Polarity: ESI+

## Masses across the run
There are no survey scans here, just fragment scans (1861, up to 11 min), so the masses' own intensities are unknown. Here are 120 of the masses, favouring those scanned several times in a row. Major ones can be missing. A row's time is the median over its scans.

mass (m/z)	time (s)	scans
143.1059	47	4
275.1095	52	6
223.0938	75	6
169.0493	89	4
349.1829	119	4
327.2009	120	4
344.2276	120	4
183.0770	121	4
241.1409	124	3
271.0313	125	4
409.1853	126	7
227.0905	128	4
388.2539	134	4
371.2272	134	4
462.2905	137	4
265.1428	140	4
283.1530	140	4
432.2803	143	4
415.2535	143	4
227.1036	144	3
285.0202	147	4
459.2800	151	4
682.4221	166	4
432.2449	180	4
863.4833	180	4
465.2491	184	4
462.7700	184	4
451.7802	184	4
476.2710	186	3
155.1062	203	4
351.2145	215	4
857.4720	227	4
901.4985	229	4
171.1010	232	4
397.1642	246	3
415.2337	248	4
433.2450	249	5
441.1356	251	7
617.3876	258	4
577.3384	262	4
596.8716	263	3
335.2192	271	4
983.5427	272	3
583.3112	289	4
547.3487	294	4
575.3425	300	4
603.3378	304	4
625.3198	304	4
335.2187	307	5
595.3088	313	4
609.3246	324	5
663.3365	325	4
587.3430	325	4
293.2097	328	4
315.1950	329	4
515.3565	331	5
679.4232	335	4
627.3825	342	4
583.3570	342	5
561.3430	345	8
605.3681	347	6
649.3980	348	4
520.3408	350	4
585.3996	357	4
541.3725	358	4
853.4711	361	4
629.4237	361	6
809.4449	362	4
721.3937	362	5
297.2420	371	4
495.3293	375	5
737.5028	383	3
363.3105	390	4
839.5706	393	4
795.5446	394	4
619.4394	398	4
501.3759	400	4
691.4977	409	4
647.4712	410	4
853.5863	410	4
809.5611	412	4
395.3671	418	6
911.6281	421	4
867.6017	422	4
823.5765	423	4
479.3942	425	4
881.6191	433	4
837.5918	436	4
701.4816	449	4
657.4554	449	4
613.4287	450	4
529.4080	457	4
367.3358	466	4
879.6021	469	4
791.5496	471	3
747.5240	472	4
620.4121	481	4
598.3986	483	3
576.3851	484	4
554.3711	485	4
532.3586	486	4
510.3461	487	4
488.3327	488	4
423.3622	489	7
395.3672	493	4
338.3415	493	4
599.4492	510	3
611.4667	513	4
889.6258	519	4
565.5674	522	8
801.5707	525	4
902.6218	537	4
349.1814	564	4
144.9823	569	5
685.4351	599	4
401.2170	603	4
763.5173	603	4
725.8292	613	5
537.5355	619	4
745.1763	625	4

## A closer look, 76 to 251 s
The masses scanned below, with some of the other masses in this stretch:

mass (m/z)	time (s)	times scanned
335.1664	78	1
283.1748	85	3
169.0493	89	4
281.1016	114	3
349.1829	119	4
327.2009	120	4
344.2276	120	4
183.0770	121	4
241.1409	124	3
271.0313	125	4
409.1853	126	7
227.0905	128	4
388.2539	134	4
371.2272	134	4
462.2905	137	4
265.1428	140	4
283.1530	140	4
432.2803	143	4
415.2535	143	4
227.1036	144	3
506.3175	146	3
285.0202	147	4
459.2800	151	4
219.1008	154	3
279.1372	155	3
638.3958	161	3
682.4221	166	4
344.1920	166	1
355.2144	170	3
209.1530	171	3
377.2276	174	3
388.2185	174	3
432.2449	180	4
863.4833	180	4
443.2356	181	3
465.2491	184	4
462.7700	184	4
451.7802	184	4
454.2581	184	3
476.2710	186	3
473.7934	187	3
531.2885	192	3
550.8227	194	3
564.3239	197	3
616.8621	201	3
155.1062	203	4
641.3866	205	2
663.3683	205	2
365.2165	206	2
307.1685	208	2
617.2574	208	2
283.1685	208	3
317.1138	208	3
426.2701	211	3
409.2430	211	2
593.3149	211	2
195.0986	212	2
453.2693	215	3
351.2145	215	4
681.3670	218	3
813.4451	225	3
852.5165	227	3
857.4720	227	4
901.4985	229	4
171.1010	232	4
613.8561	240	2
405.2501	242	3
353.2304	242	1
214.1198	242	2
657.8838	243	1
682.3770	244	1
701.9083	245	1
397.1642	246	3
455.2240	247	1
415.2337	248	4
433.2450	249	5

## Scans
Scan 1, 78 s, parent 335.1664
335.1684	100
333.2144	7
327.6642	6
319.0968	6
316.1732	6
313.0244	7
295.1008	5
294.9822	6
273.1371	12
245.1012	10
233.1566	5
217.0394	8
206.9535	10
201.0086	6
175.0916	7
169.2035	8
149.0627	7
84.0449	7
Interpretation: Ion formula probably C13H28NaO8+. Another ion of the same compound would help confirm this.

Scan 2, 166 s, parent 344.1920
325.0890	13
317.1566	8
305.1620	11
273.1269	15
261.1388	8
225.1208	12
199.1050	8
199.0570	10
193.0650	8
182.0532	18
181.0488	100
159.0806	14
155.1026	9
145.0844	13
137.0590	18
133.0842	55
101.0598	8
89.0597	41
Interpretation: Fragments with one fitting formula: 101.0598 C5H9O2+, 89.0597 C4H9O2+. No formula scored well. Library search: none.

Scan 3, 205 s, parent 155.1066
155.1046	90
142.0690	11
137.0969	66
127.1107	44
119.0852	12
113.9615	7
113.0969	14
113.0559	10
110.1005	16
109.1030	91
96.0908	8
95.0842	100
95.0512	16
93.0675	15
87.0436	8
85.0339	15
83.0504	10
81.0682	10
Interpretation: Neutral losses: H2O to 137.0969, CO to 127.1107, C2H2O to 113.0969, C2H4O2 to 95.0842. Fragments with one fitting formula: 87.0436 C4H7O2+. No formula scored well. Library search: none.

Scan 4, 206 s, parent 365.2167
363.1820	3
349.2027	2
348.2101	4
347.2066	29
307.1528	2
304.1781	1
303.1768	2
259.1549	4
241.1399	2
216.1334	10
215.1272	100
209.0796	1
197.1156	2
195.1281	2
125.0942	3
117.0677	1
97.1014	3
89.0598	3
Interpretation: Ion formula probably C17H33O8+. Another ion of the same compound would help confirm this.
Peaks: 347.2066: C17H31O7+ (loss of H2O); 215.1272: C11H19O4+

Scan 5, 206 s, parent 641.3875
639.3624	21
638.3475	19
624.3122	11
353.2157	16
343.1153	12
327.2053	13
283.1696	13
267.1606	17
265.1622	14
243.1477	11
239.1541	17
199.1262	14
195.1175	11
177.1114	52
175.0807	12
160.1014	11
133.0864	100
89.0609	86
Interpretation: Ion formula probably C34H57O11+. A better scan would help confirm this.

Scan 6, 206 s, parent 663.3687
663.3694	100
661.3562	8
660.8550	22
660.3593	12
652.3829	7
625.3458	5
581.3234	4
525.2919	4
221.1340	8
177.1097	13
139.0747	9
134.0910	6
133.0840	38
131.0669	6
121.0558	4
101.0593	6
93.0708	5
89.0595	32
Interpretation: Ion formula probably C34H56NaO11+. Another ion of the same compound would help confirm this.

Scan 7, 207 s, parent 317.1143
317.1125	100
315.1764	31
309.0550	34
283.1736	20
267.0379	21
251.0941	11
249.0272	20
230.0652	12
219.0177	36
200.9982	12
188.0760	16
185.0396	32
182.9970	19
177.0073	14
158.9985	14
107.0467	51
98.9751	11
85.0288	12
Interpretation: Ion formula probably C19H18NaO3+. Another ion of the same compound would help confirm this. Some main peaks are unassigned, so the spectrum may be mixed.

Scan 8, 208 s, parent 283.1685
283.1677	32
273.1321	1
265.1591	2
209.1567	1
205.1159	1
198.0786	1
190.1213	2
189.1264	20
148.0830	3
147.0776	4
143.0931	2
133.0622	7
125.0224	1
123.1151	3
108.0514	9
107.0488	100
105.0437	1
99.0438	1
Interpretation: Composition C19H23O2+; not identified further. A better scan would help confirm this.
Peaks: 283.1677: C19H23O2+ precursor; 189.1264: C13H17O+ (loss of C6H6O); 107.0488: C7H7O+

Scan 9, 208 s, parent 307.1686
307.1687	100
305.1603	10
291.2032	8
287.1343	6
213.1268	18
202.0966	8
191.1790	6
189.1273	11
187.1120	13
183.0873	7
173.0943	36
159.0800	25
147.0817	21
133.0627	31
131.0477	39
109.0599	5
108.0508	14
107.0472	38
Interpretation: Composition C21H23O2+; not identified further. Possibly formed in the source.

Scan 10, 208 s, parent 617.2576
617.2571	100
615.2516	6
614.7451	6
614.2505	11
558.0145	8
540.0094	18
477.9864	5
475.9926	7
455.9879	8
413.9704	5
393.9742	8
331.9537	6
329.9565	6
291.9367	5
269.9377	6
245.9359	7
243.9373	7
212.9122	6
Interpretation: Ion formula probably C30H42NaO12+. A better scan would help confirm this.

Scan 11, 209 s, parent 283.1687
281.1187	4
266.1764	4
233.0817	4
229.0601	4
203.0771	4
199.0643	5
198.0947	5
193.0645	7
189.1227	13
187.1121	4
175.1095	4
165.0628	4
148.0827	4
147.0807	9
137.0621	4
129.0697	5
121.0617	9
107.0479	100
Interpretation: Ion formula probably C19H23O2+. A better scan would help confirm this.

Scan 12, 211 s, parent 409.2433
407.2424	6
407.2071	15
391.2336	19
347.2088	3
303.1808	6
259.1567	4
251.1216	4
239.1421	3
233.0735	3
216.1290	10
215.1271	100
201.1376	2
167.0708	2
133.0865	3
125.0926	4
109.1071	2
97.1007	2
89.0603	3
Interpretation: [M+H]+ of C19H36O9; a weak lead is C#CCOCCOCCOCCOCCOCCOCCOCCOCCO or something close to it. A better scan would help confirm this.
Peaks: 391.2336: C19H35O8+ (loss of H2O); 303.1808: C15H27O6+; 215.1271: C11H19O4+
Candidates for C19H36O9 [M+H]+, with the chance of each: C#CCOCCOCCOCCOCCOCCOCCOCCOCCO: 0.35; CC(C)=CC(=O)OCCOCCOCCOCCOCCOCCOCCO: 0.05; not listed: 0.60

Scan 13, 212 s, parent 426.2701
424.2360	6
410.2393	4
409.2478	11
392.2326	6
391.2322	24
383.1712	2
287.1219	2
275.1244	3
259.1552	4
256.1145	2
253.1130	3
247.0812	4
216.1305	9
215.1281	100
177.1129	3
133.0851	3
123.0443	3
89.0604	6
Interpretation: Comes out with scan 12, and together they fit one molecule, C19H36O9, as [M+H]+ there and [M+NH4]+ here. So this ion is probably C19H40NO9+.
Peaks: 410.2393: C18H36NO9+ (loss of CH4); 391.2322: C19H35O8+ (loss of H2O + NH3); 215.1281: C11H19O4+; 89.0604: C4H9O2+
Candidates for C19H36O9 [M+NH4]+, with the chance of each: O=C(O)CCCCCCCC(=O)OCCOCCOCCOCCOCCO (in silico): 0.16; not listed: 0.84

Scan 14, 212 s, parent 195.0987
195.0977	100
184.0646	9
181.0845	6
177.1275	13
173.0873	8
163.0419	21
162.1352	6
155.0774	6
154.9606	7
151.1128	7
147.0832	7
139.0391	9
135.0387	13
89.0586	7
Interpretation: Ion formula probably C9H16NaO3+. A better scan would help confirm this.

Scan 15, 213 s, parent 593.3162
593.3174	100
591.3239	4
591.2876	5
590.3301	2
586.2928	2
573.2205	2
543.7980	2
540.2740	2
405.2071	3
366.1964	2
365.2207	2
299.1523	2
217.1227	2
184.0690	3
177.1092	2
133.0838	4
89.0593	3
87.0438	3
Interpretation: Fragments with one fitting formula: 89.0593 C4H9O2+, 87.0438 C4H7O2+. No formula scored well. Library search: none.

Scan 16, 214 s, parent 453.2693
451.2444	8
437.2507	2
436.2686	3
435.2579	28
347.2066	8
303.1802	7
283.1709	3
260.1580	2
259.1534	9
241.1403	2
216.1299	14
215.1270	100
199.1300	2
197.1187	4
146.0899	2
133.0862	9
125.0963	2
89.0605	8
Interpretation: C21H41O10+; most likely C21H40O10 as [M+H]+. No structure assigned.
Peaks: 435.2579: C21H39O9+ (loss of H2O); 347.2066: C17H31O7+; 303.1802: C15H27O6+; 259.1534: C13H23O5+; 215.1270: C11H19O4+; 133.0862: C6H13O3+; 89.0605: C4H9O2+
Candidates for C21H40O10 [M+H]+, with the chance of each: O=C(O)CCCCCCCC(=O)OCCOCCOCCOCCOCCOCCO (in silico): 0.20; not listed: 0.80

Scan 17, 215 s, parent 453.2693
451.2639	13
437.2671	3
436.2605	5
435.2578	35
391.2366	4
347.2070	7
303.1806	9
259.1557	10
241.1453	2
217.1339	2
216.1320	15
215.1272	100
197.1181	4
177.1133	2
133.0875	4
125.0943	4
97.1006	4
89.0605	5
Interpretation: C21H41O10+; most likely C21H40O10 as [M+H]+. No structure assigned. A better scan would help confirm this.
Peaks: 435.2578: C21H39O9+ (loss of H2O); 347.2070: C17H31O7+; 303.1806: C15H27O6+; 215.1272: C11H19O4+; 89.0605: C4H9O2+
Candidates for C21H40O10 [M+H]+, with the chance of each: O=C(O)CCCCCCCC(=O)OCCOCCOCCOCCOCCOCCO (in silico): 0.15; not listed: 0.85

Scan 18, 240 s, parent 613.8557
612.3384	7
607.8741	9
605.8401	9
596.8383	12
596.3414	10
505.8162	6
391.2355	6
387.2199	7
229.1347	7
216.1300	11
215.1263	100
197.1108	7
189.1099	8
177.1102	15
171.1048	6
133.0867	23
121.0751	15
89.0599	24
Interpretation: Fragments with one fitting formula: 121.0751 C7H9N2+, 89.0599 C4H9O2+. No formula scored well. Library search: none.

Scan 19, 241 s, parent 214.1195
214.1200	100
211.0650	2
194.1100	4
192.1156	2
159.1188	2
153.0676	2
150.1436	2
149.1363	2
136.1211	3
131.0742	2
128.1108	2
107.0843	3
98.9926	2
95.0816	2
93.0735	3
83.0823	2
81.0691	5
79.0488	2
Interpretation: Composition C12H17NNaO+; not identified further. Another ion of the same compound would help confirm this.

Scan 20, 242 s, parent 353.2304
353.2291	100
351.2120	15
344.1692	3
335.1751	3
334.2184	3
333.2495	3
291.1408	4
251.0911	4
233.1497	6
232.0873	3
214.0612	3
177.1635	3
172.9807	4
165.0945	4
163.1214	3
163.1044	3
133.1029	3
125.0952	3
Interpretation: No formula scored well. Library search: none.

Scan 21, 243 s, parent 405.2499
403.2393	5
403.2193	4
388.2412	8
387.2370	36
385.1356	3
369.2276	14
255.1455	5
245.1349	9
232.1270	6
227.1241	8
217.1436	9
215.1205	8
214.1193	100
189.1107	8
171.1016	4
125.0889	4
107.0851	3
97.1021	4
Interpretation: Ion formula probably C20H37O8+. A better scan would help confirm this.
Peaks: 387.2370: C20H35O7+ (loss of H2O); 369.2276: C20H33O6+ (loss of 2 H2O); 217.1436: C11H21O4+

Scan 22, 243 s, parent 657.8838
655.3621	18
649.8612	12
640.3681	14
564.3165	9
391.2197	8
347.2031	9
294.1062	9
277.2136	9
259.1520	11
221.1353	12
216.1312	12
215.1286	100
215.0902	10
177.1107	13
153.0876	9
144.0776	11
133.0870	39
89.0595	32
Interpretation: Fragments with one fitting formula: 89.0595 C4H9O2+. No formula scored well. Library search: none.

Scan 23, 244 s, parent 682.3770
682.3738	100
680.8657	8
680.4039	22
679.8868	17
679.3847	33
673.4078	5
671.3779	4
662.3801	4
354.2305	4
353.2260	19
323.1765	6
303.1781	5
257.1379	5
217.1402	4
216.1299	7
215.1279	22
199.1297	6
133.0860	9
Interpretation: Fragments with one fitting formula: 133.0860 C6H13O3+. No formula scored well. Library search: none.

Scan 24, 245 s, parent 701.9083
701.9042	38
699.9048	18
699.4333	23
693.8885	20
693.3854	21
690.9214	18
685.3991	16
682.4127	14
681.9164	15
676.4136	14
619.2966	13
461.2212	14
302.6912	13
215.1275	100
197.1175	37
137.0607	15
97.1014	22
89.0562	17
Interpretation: Fragments with one fitting formula: 97.1014 C7H13+. No formula scored well. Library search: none.

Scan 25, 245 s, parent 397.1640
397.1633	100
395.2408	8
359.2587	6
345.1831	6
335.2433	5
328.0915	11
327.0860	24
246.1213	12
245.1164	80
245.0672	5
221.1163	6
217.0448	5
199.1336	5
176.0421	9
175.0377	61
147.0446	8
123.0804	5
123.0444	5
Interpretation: Ion formula probably C23H25O6+.
Peaks: 397.1633: C23H25O6+ precursor; 327.0860: C18H15O6+ (loss of C5H10); 245.1164: C15H17O3+; 221.1163: C13H17O3+; 175.0377: C10H7O3+; 147.0446: C9H7O2+; 123.0804: C8H11O+; 123.0444: C7H7O2+

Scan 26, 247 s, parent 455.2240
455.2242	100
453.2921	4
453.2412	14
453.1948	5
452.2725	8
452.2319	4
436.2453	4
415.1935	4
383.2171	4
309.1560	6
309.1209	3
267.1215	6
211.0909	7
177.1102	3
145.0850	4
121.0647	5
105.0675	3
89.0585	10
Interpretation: Ion formula probably C21H36NaO9+. A better scan would help confirm this.

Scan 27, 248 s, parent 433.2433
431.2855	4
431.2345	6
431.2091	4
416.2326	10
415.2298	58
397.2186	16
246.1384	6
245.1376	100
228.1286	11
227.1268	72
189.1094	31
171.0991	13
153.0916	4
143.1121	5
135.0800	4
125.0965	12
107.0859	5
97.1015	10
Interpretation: Ion formula probably C21H37O9+. A better scan would help confirm this.
Peaks: 245.1376: C12H21O5+; 227.1268: C12H19O4+; 153.0916: C9H13O2+; 135.0800: C9H11O+; 125.0965: C8H13O+; 107.0859: C8H11+; 97.1015: C7H13+

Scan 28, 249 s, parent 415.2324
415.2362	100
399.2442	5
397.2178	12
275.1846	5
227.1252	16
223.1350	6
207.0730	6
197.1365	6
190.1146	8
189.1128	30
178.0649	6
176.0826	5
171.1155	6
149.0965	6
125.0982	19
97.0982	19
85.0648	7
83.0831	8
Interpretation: Fragments with one fitting formula: 149.0965 C10H13O+, 85.0648 C5H9O+. No formula scored well. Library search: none.

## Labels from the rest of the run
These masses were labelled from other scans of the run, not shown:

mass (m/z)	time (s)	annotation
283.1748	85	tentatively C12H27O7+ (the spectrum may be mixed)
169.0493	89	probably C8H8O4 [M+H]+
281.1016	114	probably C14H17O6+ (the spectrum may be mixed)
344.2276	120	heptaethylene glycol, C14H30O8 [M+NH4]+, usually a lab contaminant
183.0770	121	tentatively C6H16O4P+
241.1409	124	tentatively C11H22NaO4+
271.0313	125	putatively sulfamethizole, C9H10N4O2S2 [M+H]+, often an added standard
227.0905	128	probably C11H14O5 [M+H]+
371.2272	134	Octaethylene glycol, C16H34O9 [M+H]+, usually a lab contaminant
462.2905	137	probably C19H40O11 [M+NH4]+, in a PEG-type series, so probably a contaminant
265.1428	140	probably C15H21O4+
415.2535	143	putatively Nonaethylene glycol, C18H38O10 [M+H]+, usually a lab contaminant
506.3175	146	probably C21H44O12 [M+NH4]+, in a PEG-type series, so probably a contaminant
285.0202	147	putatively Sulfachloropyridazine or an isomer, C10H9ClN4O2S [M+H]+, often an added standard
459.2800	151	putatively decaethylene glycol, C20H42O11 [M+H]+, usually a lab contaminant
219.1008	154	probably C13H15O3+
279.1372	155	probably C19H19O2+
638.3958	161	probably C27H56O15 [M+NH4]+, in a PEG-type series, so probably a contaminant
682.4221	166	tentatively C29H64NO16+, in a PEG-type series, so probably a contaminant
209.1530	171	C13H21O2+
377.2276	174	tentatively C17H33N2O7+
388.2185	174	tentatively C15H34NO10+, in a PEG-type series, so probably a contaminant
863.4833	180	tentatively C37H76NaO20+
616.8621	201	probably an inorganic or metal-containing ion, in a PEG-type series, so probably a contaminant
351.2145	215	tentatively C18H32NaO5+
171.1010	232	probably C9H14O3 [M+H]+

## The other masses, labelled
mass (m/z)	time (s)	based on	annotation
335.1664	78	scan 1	tentatively C13H28NaO8+
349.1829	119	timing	probably [M+Na]+ of the molecule that gives 344.2276 (heptaethylene glycol), usually a lab contaminant
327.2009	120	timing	probably [M+H]+ of the molecule that gives 344.2276 (heptaethylene glycol), usually a lab contaminant
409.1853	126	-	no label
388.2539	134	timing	probably [M+NH4]+ of the molecule that gives 371.2272 (Octaethylene glycol), usually a lab contaminant
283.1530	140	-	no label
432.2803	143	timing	probably [M+NH4]+ of the molecule that gives 415.2535 (putatively Nonaethylene glycol), usually a lab contaminant
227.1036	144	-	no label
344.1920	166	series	likely a PEG-type polymer or detergent, one of a series 44.026 Da apart in neutral mass
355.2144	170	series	likely a PEG-type polymer or detergent, one of a series 44.026 Da apart in neutral mass
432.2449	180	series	likely a PEG-type polymer or detergent, one of a series 44.026 Da apart in neutral mass
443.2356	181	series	likely a PEG-type polymer or detergent, one of a series 44.026 Da apart in neutral mass
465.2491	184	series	likely a PEG-type polymer or detergent, one of a series 44.026 Da apart in neutral mass
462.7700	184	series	likely a PEG-type polymer or detergent, one of a series 44.026 Da apart in neutral mass
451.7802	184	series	likely a PEG-type polymer or detergent, one of a series 44.026 Da apart in neutral mass
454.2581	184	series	likely a PEG-type polymer or detergent, one of a series 44.026 Da apart in neutral mass
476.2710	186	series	likely a PEG-type polymer or detergent, one of a series 44.026 Da apart in neutral mass
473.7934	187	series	likely a PEG-type polymer or detergent, one of a series 44.026 Da apart in neutral mass
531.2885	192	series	likely a PEG-type polymer or detergent, one of a series 44.026 Da apart in neutral mass
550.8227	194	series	likely a PEG-type polymer or detergent, one of a series 44.026 Da apart in neutral mass
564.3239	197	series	likely a PEG-type polymer or detergent, one of a series 44.026 Da apart in neutral mass
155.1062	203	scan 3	no label
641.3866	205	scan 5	tentatively C34H57O11+, in a PEG-type series, so probably a contaminant
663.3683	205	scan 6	tentatively C34H56NaO11+, in a PEG-type series, so probably a contaminant
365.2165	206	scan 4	tentatively C17H33O8+, in a PEG-type series, so probably a contaminant
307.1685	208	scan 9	probably C21H23O2+
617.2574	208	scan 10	tentatively C30H42NaO12+
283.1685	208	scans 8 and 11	probably C19H23O2+
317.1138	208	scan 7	tentatively C19H18NaO3+ (the spectrum may be mixed)
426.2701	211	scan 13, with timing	probably [M+NH4]+ of the molecule that gives 409.2430 (tentatively C#CCOCCOCCOCCOCCOCCOCCOCCOCCO or an isomer), usually a lab contaminant
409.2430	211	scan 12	tentatively C#CCOCCOCCOCCOCCOCCOCCOCCOCCO or an isomer, C19H36O9 [M+H]+, usually a lab contaminant
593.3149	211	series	likely a PEG-type polymer or detergent, one of a series 44.026 Da apart in neutral mass
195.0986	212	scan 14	tentatively C9H16NaO3+
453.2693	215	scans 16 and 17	probably C21H40O10 [M+H]+, in a PEG-type series, so probably a contaminant
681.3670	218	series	likely a PEG-type polymer or detergent, one of a series 44.026 Da apart in neutral mass
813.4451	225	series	likely a PEG-type polymer or detergent, one of a series 44.026 Da apart in neutral mass
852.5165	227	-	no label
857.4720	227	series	likely a PEG-type polymer or detergent, one of a series 44.026 Da apart in neutral mass
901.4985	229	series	likely a PEG-type polymer or detergent, one of a series 44.026 Da apart in neutral mass
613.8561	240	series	likely a PEG-type polymer or detergent, one of a series 44.026 Da apart in neutral mass
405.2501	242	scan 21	tentatively C20H37O8+
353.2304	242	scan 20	no label
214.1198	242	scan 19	probably C12H17NNaO+
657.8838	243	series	likely a PEG-type polymer or detergent, one of a series 44.026 Da apart in neutral mass
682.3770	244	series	likely a PEG-type polymer or detergent, one of a series 44.026 Da apart in neutral mass
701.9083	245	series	likely a PEG-type polymer or detergent, one of a series 44.026 Da apart in neutral mass
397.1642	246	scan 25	tentatively C23H25O6+
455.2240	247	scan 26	tentatively C21H36NaO9+
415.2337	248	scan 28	no label
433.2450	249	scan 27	tentatively C21H37O9+

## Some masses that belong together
- At 120 s, 3 masses probably come from one molecule, heptaethylene glycol (C14H30O8), usually a lab contaminant: 344.2276 [M+NH4]+, 327.2009 [M+H]+ and 349.1829 [M+Na]+.
- At 134 s, 2 masses probably come from one molecule, Octaethylene glycol (C16H34O9), usually a lab contaminant: 371.2272 [M+H]+ and 388.2539 [M+NH4]+.
- At 143 s, 2 masses probably come from one molecule, putatively Nonaethylene glycol (C18H38O10), usually a lab contaminant: 415.2535 [M+H]+ and 432.2803 [M+NH4]+.
- At 211 s, 2 masses probably come from one molecule, tentatively C#CCOCCOCCOCCOCCOCCOCCOCCOCCO or an isomer (C19H36O9), usually a lab contaminant: 409.2430 [M+H]+ and 426.2701 [M+NH4]+.